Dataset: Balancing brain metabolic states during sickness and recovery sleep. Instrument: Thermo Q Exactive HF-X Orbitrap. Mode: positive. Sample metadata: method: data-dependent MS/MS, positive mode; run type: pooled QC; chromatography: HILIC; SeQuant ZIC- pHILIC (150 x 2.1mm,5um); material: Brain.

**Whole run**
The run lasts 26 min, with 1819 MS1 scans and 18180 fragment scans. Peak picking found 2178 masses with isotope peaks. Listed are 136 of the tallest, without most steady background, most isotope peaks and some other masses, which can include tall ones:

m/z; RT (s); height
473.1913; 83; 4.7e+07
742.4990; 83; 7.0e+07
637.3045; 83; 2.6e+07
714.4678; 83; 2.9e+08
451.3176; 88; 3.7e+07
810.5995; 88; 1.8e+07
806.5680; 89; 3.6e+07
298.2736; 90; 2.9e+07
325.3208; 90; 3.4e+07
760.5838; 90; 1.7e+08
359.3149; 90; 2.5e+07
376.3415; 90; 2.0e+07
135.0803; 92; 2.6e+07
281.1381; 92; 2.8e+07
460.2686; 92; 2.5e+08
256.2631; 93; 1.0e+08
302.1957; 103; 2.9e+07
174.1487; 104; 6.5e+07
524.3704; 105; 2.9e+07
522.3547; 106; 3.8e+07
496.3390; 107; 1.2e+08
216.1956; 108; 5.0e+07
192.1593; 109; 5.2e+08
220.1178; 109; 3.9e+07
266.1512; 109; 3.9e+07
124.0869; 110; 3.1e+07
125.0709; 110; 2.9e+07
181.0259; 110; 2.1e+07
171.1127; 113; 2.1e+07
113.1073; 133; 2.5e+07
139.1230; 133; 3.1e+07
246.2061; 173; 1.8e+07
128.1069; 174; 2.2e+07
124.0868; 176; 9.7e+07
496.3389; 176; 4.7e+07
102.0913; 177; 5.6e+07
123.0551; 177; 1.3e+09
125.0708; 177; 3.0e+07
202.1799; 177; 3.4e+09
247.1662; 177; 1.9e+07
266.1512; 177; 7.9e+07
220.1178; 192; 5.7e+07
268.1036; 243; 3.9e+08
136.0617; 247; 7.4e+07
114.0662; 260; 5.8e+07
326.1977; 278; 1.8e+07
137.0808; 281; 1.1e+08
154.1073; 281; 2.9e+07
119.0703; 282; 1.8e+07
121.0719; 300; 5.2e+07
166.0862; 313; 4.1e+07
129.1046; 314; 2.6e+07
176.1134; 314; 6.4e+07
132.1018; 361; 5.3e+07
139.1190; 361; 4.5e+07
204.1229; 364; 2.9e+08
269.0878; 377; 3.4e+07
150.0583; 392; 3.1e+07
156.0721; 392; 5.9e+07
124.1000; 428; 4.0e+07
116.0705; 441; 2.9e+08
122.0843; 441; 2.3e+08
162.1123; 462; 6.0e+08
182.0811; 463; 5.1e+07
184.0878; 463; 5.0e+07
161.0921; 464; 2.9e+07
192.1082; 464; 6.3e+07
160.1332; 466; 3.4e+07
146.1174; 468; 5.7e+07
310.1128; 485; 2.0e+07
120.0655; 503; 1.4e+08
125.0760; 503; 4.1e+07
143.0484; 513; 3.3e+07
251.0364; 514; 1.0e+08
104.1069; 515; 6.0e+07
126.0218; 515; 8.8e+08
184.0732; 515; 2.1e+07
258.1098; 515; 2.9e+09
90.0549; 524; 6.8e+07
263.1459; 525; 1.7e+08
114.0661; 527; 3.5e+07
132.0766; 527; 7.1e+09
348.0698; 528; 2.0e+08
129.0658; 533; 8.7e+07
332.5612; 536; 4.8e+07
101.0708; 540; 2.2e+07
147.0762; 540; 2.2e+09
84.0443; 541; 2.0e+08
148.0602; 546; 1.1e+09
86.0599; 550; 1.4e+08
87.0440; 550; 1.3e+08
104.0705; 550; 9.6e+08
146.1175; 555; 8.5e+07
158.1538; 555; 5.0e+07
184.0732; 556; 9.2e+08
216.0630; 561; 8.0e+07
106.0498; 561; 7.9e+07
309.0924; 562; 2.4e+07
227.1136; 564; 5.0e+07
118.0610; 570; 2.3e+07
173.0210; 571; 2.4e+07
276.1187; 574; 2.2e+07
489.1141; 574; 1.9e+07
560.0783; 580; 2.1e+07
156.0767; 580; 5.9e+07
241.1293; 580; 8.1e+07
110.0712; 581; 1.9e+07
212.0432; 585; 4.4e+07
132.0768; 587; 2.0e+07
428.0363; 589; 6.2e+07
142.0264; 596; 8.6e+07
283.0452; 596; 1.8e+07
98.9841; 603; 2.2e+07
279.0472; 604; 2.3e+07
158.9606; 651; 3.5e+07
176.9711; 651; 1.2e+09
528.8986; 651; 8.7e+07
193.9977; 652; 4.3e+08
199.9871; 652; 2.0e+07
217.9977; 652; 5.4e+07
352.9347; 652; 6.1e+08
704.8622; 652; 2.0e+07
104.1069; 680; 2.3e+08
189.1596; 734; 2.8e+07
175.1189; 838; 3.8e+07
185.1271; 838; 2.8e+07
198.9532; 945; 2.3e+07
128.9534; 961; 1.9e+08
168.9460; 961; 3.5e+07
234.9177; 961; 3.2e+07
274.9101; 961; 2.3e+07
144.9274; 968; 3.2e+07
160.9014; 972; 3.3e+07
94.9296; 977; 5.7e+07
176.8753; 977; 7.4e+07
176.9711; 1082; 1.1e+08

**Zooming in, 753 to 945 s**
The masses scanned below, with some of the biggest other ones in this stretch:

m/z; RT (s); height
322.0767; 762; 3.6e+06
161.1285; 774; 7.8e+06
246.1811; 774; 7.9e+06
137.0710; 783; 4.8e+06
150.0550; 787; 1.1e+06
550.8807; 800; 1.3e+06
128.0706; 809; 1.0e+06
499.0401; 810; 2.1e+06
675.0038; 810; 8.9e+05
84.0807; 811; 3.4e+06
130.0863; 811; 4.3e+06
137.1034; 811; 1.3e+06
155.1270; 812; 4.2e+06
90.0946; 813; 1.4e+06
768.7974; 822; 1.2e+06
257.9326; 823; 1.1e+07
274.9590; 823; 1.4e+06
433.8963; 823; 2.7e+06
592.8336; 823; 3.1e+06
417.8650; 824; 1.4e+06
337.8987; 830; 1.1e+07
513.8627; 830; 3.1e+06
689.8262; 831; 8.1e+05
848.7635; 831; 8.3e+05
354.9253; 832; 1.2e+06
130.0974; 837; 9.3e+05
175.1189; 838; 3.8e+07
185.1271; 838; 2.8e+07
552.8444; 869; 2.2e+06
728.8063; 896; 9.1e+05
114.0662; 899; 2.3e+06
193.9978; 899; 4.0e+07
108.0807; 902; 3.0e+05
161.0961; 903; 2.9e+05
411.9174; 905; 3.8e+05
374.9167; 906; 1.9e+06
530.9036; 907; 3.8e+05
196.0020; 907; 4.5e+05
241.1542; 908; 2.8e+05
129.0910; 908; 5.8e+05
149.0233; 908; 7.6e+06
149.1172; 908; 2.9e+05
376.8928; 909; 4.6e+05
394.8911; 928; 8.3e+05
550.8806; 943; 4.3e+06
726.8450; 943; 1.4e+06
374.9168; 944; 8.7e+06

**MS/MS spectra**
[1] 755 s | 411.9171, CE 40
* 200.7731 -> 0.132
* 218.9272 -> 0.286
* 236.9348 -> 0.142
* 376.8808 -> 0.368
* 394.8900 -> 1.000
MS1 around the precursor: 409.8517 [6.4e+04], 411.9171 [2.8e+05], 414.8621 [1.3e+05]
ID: Likely inorganic or metal-containing ion.

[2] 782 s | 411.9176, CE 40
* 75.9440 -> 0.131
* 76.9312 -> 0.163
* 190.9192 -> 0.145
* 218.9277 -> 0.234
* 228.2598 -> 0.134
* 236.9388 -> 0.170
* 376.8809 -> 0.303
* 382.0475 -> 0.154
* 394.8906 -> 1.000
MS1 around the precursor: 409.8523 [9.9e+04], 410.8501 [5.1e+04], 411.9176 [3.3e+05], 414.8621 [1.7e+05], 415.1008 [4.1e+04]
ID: Likely inorganic or metal-containing ion.

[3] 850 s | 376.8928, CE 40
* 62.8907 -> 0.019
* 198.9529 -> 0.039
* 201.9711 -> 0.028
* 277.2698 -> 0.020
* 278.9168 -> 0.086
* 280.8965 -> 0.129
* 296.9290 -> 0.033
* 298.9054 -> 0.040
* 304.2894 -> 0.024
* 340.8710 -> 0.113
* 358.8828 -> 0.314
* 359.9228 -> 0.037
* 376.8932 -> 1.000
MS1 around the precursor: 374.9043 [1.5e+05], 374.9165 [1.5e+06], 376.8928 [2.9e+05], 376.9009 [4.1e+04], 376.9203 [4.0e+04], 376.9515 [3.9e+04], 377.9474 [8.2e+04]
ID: Likely inorganic or metal-containing ion.

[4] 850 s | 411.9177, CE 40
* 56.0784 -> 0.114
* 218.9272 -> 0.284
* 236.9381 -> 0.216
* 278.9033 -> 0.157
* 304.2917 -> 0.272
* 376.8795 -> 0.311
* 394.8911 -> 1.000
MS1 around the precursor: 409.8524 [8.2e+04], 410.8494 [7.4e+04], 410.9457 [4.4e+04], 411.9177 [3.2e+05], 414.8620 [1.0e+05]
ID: Likely inorganic or metal-containing ion.

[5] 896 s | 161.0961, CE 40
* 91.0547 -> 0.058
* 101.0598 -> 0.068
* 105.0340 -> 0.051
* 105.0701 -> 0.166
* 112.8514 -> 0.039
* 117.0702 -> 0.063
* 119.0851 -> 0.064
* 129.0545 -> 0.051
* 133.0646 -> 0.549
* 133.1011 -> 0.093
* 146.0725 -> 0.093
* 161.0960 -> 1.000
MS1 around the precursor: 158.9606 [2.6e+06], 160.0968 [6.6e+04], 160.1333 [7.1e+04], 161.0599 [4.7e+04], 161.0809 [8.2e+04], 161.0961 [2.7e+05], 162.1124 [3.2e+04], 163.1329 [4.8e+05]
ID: The ion is C11H13O+.
Peaks: 161.0960 = C11H13O+ (precursor); 146.0725 = C10H10O+•; 133.1011 = C10H13+; 133.0646 = C9H9O+; 119.0851 = C9H11+; 117.0702 = C9H9+; 105.0701 = C8H9+; 105.0340 = C7H5O+; 91.0547 = C7H7+

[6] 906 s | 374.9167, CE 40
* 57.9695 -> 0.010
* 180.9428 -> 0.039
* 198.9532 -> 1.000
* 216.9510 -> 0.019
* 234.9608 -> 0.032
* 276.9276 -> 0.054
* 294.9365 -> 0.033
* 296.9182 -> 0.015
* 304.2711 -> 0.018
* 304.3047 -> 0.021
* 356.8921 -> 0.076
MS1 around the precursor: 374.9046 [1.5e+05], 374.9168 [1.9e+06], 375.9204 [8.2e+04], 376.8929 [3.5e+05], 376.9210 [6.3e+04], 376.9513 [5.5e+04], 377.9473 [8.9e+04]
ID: Likely inorganic or metal-containing ion.

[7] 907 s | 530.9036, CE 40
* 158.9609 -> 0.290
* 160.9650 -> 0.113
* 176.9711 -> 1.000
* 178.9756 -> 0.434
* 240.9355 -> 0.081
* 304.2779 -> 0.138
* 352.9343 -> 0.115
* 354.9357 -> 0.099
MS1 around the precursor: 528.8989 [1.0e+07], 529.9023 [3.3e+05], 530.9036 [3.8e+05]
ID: Likely inorganic or metal-containing ion.

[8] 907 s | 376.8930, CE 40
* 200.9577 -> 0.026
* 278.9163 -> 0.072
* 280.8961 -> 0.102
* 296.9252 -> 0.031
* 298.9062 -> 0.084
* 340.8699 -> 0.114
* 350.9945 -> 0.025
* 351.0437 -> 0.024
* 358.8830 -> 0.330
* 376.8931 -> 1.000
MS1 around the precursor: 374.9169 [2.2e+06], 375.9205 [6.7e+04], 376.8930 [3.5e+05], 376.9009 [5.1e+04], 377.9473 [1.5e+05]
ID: Likely inorganic or metal-containing ion.

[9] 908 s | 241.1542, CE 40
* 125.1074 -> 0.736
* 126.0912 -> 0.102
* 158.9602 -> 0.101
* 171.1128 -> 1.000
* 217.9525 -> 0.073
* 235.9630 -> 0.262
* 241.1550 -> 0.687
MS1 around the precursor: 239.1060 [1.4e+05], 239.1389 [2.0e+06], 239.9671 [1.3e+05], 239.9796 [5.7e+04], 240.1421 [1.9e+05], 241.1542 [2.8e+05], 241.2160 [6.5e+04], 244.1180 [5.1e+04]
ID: Tentative composition C12H21N2O3+.
Peaks: 241.1550 = C12H21N2O3+ (precursor); 171.1128 = C8H15N2O2+; 126.0912 = C7H12NO+; 125.1074 = C7H13N2+

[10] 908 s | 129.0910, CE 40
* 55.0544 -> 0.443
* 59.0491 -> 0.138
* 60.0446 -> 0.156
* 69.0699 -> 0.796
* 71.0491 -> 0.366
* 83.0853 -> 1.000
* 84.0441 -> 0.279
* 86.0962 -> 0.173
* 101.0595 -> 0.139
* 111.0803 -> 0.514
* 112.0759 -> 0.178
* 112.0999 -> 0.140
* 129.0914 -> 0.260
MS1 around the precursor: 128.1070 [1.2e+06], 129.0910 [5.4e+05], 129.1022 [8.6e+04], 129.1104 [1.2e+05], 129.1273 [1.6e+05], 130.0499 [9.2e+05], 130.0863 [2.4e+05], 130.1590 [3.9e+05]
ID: Mass differences fit H2O to 111.0803, C2H4 to 101.0595, CH2O2 to 83.0853, C2H4O2 to 69.0699. Low-mass fragments fit 111.0803 C7H11O+, 101.0595 C5H9O2+, 84.0441 C4H6NO+, 83.0853 C6H11+, 71.0491 C4H7O+, 69.0699 C5H9+, 60.0446 C2H6NO+, 59.0491 C3H7O+, 55.0544 C4H7+. Often a marker: 84.0441 (glutamate or glutamine fragment); isomers are possible. Formula: undetermined. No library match.

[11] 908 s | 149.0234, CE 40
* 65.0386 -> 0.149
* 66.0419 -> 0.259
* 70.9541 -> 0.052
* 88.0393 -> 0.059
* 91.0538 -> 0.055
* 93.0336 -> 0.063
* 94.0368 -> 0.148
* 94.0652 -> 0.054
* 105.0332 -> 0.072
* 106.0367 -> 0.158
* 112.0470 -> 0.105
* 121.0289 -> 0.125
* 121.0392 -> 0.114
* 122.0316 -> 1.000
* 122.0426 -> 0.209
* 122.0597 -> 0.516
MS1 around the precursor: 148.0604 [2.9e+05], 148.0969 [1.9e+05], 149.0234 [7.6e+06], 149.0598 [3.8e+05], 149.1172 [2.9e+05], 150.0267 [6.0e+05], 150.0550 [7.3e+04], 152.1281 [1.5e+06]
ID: Tentative composition C8H5O3+. Possibly formed in the source. Much of the strong signal is not assigned to this ion.

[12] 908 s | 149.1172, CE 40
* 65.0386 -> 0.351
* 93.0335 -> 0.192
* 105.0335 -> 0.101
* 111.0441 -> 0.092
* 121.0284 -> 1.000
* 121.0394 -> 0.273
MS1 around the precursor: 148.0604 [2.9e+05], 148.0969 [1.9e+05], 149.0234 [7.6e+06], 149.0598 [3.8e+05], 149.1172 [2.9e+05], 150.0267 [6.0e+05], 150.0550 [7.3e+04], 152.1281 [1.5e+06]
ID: Tentative composition C7H17O3+. The spectrum may be mixed.

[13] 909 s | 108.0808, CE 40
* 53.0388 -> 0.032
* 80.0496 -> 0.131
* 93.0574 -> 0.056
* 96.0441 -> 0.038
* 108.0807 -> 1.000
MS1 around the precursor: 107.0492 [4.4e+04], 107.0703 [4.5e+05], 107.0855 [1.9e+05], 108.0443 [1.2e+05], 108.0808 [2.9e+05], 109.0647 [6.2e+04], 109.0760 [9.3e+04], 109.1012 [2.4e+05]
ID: C7H10N+; most likely C7H9N as [M+H]+. No structure assigned.
Chance of each structure for C7H9N [M+H]+: 3-ethylpyridine, CCc1cccnc1 (16%); 2-ethylpyridine, CCc1ccccn1 (10%); 4-Methylaniline, Cc1ccc(N)cc1 (5%); 4-ethylpyridine, CCc1ccncc1 (4%); o-Toluidine, Cc1ccccc1N (3%); not listed (62%)
Peaks: 108.0807 = C7H10N+ (precursor); 93.0574 = C6H7N+•; 80.0496 = C5H6N+; 53.0388 = C4H5+

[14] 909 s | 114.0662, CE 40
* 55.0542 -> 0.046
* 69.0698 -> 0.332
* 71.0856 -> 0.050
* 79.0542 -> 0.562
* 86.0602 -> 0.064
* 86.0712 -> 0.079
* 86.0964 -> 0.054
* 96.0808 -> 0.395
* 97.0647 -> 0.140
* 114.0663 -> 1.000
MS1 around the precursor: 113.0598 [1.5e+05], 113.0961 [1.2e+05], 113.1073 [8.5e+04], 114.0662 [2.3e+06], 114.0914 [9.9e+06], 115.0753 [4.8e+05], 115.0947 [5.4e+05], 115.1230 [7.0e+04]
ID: The ion is C4H8N3O+. This ion alone may not settle the call. The spectrum may be mixed.

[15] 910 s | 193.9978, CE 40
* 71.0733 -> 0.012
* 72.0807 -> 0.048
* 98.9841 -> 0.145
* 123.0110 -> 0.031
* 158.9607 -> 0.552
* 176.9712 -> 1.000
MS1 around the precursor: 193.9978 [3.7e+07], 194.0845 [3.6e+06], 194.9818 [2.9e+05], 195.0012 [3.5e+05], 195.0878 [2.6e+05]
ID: Likely Medronic acid, O=P(O)(O)CP(=O)(O)O (CH6O6P2, [M+NH4]+).
Chance of each structure for CH6O6P2 [M+NH4]+: Medronic acid, O=P(O)(O)CP(=O)(O)O (80%); not listed (20%)
Peaks: 176.9712 = CH7O6P2+; 158.9607 = CH5O5P2+

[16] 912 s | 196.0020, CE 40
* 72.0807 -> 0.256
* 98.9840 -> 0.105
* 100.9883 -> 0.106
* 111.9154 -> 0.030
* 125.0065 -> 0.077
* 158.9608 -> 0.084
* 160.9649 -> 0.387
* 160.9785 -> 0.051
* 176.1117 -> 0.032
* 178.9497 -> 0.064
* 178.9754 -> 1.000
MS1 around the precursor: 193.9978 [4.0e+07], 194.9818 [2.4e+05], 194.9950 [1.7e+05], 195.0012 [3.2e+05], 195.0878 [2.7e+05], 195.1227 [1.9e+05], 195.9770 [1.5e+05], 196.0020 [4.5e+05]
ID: Likely inorganic or metal-containing ion.

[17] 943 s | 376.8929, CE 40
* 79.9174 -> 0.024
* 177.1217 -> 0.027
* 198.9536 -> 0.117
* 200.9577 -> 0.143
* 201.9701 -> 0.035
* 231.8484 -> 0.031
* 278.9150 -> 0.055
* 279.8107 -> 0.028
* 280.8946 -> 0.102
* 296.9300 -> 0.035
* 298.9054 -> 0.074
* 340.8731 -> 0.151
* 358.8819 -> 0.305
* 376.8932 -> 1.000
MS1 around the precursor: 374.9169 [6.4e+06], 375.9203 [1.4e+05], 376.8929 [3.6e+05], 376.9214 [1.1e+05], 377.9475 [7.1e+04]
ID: Likely inorganic or metal-containing ion.

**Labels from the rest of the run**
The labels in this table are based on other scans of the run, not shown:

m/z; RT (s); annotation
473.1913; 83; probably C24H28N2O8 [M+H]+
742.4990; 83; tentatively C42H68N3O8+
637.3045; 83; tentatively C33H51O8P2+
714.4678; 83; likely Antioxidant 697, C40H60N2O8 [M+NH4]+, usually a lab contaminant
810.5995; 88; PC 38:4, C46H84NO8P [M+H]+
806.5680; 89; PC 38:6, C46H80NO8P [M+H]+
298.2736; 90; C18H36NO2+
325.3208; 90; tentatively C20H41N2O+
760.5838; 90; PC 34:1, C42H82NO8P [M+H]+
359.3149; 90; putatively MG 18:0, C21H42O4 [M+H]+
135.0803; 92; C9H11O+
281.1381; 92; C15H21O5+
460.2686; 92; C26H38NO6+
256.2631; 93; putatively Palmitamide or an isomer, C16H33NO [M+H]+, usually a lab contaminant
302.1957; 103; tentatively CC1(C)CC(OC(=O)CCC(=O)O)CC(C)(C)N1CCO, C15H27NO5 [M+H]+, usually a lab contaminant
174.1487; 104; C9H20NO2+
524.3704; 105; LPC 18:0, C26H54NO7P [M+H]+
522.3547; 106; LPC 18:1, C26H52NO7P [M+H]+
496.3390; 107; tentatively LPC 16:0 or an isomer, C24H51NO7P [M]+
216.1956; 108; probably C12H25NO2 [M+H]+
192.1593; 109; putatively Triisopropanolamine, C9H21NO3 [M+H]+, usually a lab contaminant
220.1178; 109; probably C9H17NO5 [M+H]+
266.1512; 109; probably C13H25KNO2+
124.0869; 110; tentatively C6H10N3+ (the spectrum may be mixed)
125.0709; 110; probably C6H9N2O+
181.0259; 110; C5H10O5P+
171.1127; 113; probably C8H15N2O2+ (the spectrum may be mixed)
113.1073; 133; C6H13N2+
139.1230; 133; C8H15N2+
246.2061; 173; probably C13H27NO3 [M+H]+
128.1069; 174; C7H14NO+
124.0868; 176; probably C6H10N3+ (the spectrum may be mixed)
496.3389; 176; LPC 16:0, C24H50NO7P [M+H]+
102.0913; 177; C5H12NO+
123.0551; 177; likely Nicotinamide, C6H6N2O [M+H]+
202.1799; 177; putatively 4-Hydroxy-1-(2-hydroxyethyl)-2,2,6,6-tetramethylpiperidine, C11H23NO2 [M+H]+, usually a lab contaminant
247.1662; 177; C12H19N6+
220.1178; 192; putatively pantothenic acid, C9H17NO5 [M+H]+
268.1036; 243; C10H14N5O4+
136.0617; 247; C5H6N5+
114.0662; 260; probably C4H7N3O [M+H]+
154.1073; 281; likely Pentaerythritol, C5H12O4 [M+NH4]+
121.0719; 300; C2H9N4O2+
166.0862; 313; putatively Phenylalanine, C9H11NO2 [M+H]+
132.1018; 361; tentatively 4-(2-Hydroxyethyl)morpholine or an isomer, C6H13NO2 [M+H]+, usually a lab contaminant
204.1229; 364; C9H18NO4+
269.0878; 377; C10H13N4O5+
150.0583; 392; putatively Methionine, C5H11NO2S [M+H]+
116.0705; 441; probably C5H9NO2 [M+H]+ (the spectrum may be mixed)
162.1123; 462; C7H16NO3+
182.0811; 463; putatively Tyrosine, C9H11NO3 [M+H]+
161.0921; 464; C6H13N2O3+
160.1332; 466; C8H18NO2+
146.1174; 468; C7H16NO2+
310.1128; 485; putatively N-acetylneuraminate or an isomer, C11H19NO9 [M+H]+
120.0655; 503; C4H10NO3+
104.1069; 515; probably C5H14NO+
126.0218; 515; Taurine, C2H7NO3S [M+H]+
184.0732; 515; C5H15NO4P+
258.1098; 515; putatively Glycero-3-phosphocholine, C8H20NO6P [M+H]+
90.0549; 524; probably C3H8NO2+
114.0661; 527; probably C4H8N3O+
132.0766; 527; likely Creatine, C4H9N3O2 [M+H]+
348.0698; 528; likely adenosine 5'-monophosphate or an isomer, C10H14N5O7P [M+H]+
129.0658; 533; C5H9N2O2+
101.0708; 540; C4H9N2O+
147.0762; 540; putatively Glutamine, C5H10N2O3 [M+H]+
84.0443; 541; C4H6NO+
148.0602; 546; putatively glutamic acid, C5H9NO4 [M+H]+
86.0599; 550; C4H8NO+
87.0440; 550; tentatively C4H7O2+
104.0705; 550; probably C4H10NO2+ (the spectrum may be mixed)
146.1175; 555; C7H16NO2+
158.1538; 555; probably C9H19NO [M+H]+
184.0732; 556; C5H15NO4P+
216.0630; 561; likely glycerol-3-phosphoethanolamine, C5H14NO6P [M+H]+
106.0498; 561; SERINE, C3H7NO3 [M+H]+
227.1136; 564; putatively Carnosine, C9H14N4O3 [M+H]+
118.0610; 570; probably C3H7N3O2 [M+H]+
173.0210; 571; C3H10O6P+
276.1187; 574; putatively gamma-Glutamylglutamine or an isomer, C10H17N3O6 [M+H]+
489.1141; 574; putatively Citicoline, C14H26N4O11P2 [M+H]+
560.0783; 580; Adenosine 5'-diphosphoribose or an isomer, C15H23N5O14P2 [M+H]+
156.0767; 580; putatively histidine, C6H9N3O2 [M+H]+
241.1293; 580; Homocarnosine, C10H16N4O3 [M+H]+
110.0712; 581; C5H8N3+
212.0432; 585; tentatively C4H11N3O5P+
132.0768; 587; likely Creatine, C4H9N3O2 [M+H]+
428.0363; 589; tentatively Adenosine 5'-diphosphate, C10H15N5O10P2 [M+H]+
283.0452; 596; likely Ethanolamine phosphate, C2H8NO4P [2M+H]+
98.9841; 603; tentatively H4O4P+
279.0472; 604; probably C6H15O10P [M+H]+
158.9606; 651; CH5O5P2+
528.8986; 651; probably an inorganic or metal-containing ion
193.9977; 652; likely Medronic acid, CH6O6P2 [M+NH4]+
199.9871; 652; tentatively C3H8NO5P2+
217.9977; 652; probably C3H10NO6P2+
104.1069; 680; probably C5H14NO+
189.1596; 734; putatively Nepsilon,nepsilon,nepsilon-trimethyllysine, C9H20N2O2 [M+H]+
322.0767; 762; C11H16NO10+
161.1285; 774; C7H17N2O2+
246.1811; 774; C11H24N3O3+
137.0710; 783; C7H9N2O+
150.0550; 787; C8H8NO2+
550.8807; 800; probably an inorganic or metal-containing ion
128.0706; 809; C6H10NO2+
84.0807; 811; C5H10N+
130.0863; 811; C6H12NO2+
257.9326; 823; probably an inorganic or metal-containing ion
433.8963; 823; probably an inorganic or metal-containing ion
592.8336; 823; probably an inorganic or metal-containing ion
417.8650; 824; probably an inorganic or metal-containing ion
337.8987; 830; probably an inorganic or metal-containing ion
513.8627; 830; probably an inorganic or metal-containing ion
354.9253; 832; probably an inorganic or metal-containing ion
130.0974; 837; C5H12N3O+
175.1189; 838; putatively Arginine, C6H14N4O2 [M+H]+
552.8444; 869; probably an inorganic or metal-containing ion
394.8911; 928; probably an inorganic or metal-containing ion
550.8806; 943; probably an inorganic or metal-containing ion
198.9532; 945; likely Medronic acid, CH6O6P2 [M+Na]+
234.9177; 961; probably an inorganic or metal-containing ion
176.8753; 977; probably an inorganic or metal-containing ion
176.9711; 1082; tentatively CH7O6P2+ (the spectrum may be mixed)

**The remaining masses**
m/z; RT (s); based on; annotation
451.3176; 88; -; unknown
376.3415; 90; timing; probably [M+NH4]+ of the molecule that gives 359.3149 (putatively MG 18:0)
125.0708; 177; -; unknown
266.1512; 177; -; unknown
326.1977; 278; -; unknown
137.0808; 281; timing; probably [M+H]+ of the molecule that gives 154.1073 (likely Pentaerythritol)
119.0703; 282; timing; probably [M+H-H2O]+ of the molecule that gives 154.1073 (likely Pentaerythritol)
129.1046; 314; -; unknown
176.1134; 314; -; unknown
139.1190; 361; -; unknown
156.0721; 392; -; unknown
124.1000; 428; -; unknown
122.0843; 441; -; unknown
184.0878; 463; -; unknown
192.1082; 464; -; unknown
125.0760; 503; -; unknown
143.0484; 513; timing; probably [M+NH4]+ of the molecule that gives 126.0218 (Taurine)
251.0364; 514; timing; probably [2M+H]+ of the molecule that gives 126.0218 (Taurine)
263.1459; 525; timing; probably [2M+H]+ of the molecule that gives 132.0766 (likely Creatine)
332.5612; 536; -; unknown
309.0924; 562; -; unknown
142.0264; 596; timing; probably [M+H]+ of the molecule that gives 283.0452 (likely Ethanolamine phosphate)
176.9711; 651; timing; probably [M+H]+ of the molecule that gives 193.9977 (likely Medronic acid)
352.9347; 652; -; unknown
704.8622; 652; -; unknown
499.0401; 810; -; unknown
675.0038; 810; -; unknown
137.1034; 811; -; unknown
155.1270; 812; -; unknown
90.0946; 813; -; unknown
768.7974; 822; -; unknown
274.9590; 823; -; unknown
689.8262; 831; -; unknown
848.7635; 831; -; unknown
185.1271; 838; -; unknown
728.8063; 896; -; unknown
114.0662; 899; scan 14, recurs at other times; probably C4H8N3O+ (the spectrum may be mixed) (perhaps background, or a peak's tail)
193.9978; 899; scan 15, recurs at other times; likely Medronic acid, CH6O6P2 [M+NH4]+ (perhaps background, or a peak's tail)
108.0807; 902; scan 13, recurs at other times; probably C7H9N [M+H]+ (perhaps background, or a peak's tail)
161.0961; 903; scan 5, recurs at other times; C11H13O+ (perhaps background, or a peak's tail)
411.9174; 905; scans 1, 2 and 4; probably an inorganic or metal-containing ion
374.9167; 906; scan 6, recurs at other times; probably an inorganic or metal-containing ion (perhaps background, or a peak's tail)
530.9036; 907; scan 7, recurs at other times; probably an inorganic or metal-containing ion (perhaps background, or a peak's tail)
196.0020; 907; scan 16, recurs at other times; probably an inorganic or metal-containing ion (perhaps background, or a peak's tail)
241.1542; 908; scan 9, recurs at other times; tentatively C12H21N2O3+ (perhaps background, or a peak's tail)
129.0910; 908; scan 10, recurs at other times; unknown (perhaps background, or a peak's tail)
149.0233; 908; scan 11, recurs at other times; tentatively C8H5O3+ (the spectrum may be mixed) (perhaps background, or a peak's tail)
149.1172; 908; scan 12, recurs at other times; tentatively C7H17O3+ (the spectrum may be mixed) (perhaps background, or a peak's tail)
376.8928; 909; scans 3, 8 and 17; probably an inorganic or metal-containing ion
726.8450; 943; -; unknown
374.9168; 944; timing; probably [2M+Na]+ of the molecule that gives 198.9532 (likely Medronic acid)
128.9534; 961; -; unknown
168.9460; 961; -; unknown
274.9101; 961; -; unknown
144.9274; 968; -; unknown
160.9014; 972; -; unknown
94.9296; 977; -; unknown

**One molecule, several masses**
- At 90 s, 2 masses probably come from one molecule, putatively MG 18:0 (C21H42O4): 359.3149 [M+H]+ and 376.3415 [M+NH4]+.
- At 281 s, 3 masses probably come from one molecule, likely Pentaerythritol (C5H12O4): 154.1073 [M+NH4]+, 137.0808 [M+H]+ and 119.0703 [M+H-H2O]+.
- At 515 s, 3 masses probably come from one molecule, Taurine (C2H7NO3S): 126.0218 [M+H]+, 143.0484 [M+NH4]+ and 251.0364 [2M+H]+.
- At 527 s, 2 masses probably come from one molecule, likely Creatine (C4H9N3O2): 132.0766 [M+H]+ and 263.1459 [2M+H]+.
- At 596 s, 2 masses probably come from one molecule, likely Ethanolamine phosphate (C2H8NO4P): 283.0452 [2M+H]+ and 142.0264 [M+H]+.
- At 652 s, 2 masses probably come from one molecule, likely Medronic acid (CH6O6P2): 193.9977 [M+NH4]+ and 176.9711 [M+H]+.
- At 945 s, 2 masses probably come from one molecule, likely Medronic acid (CH6O6P2): 198.9532 [M+Na]+ and 374.9168 [2M+Na]+.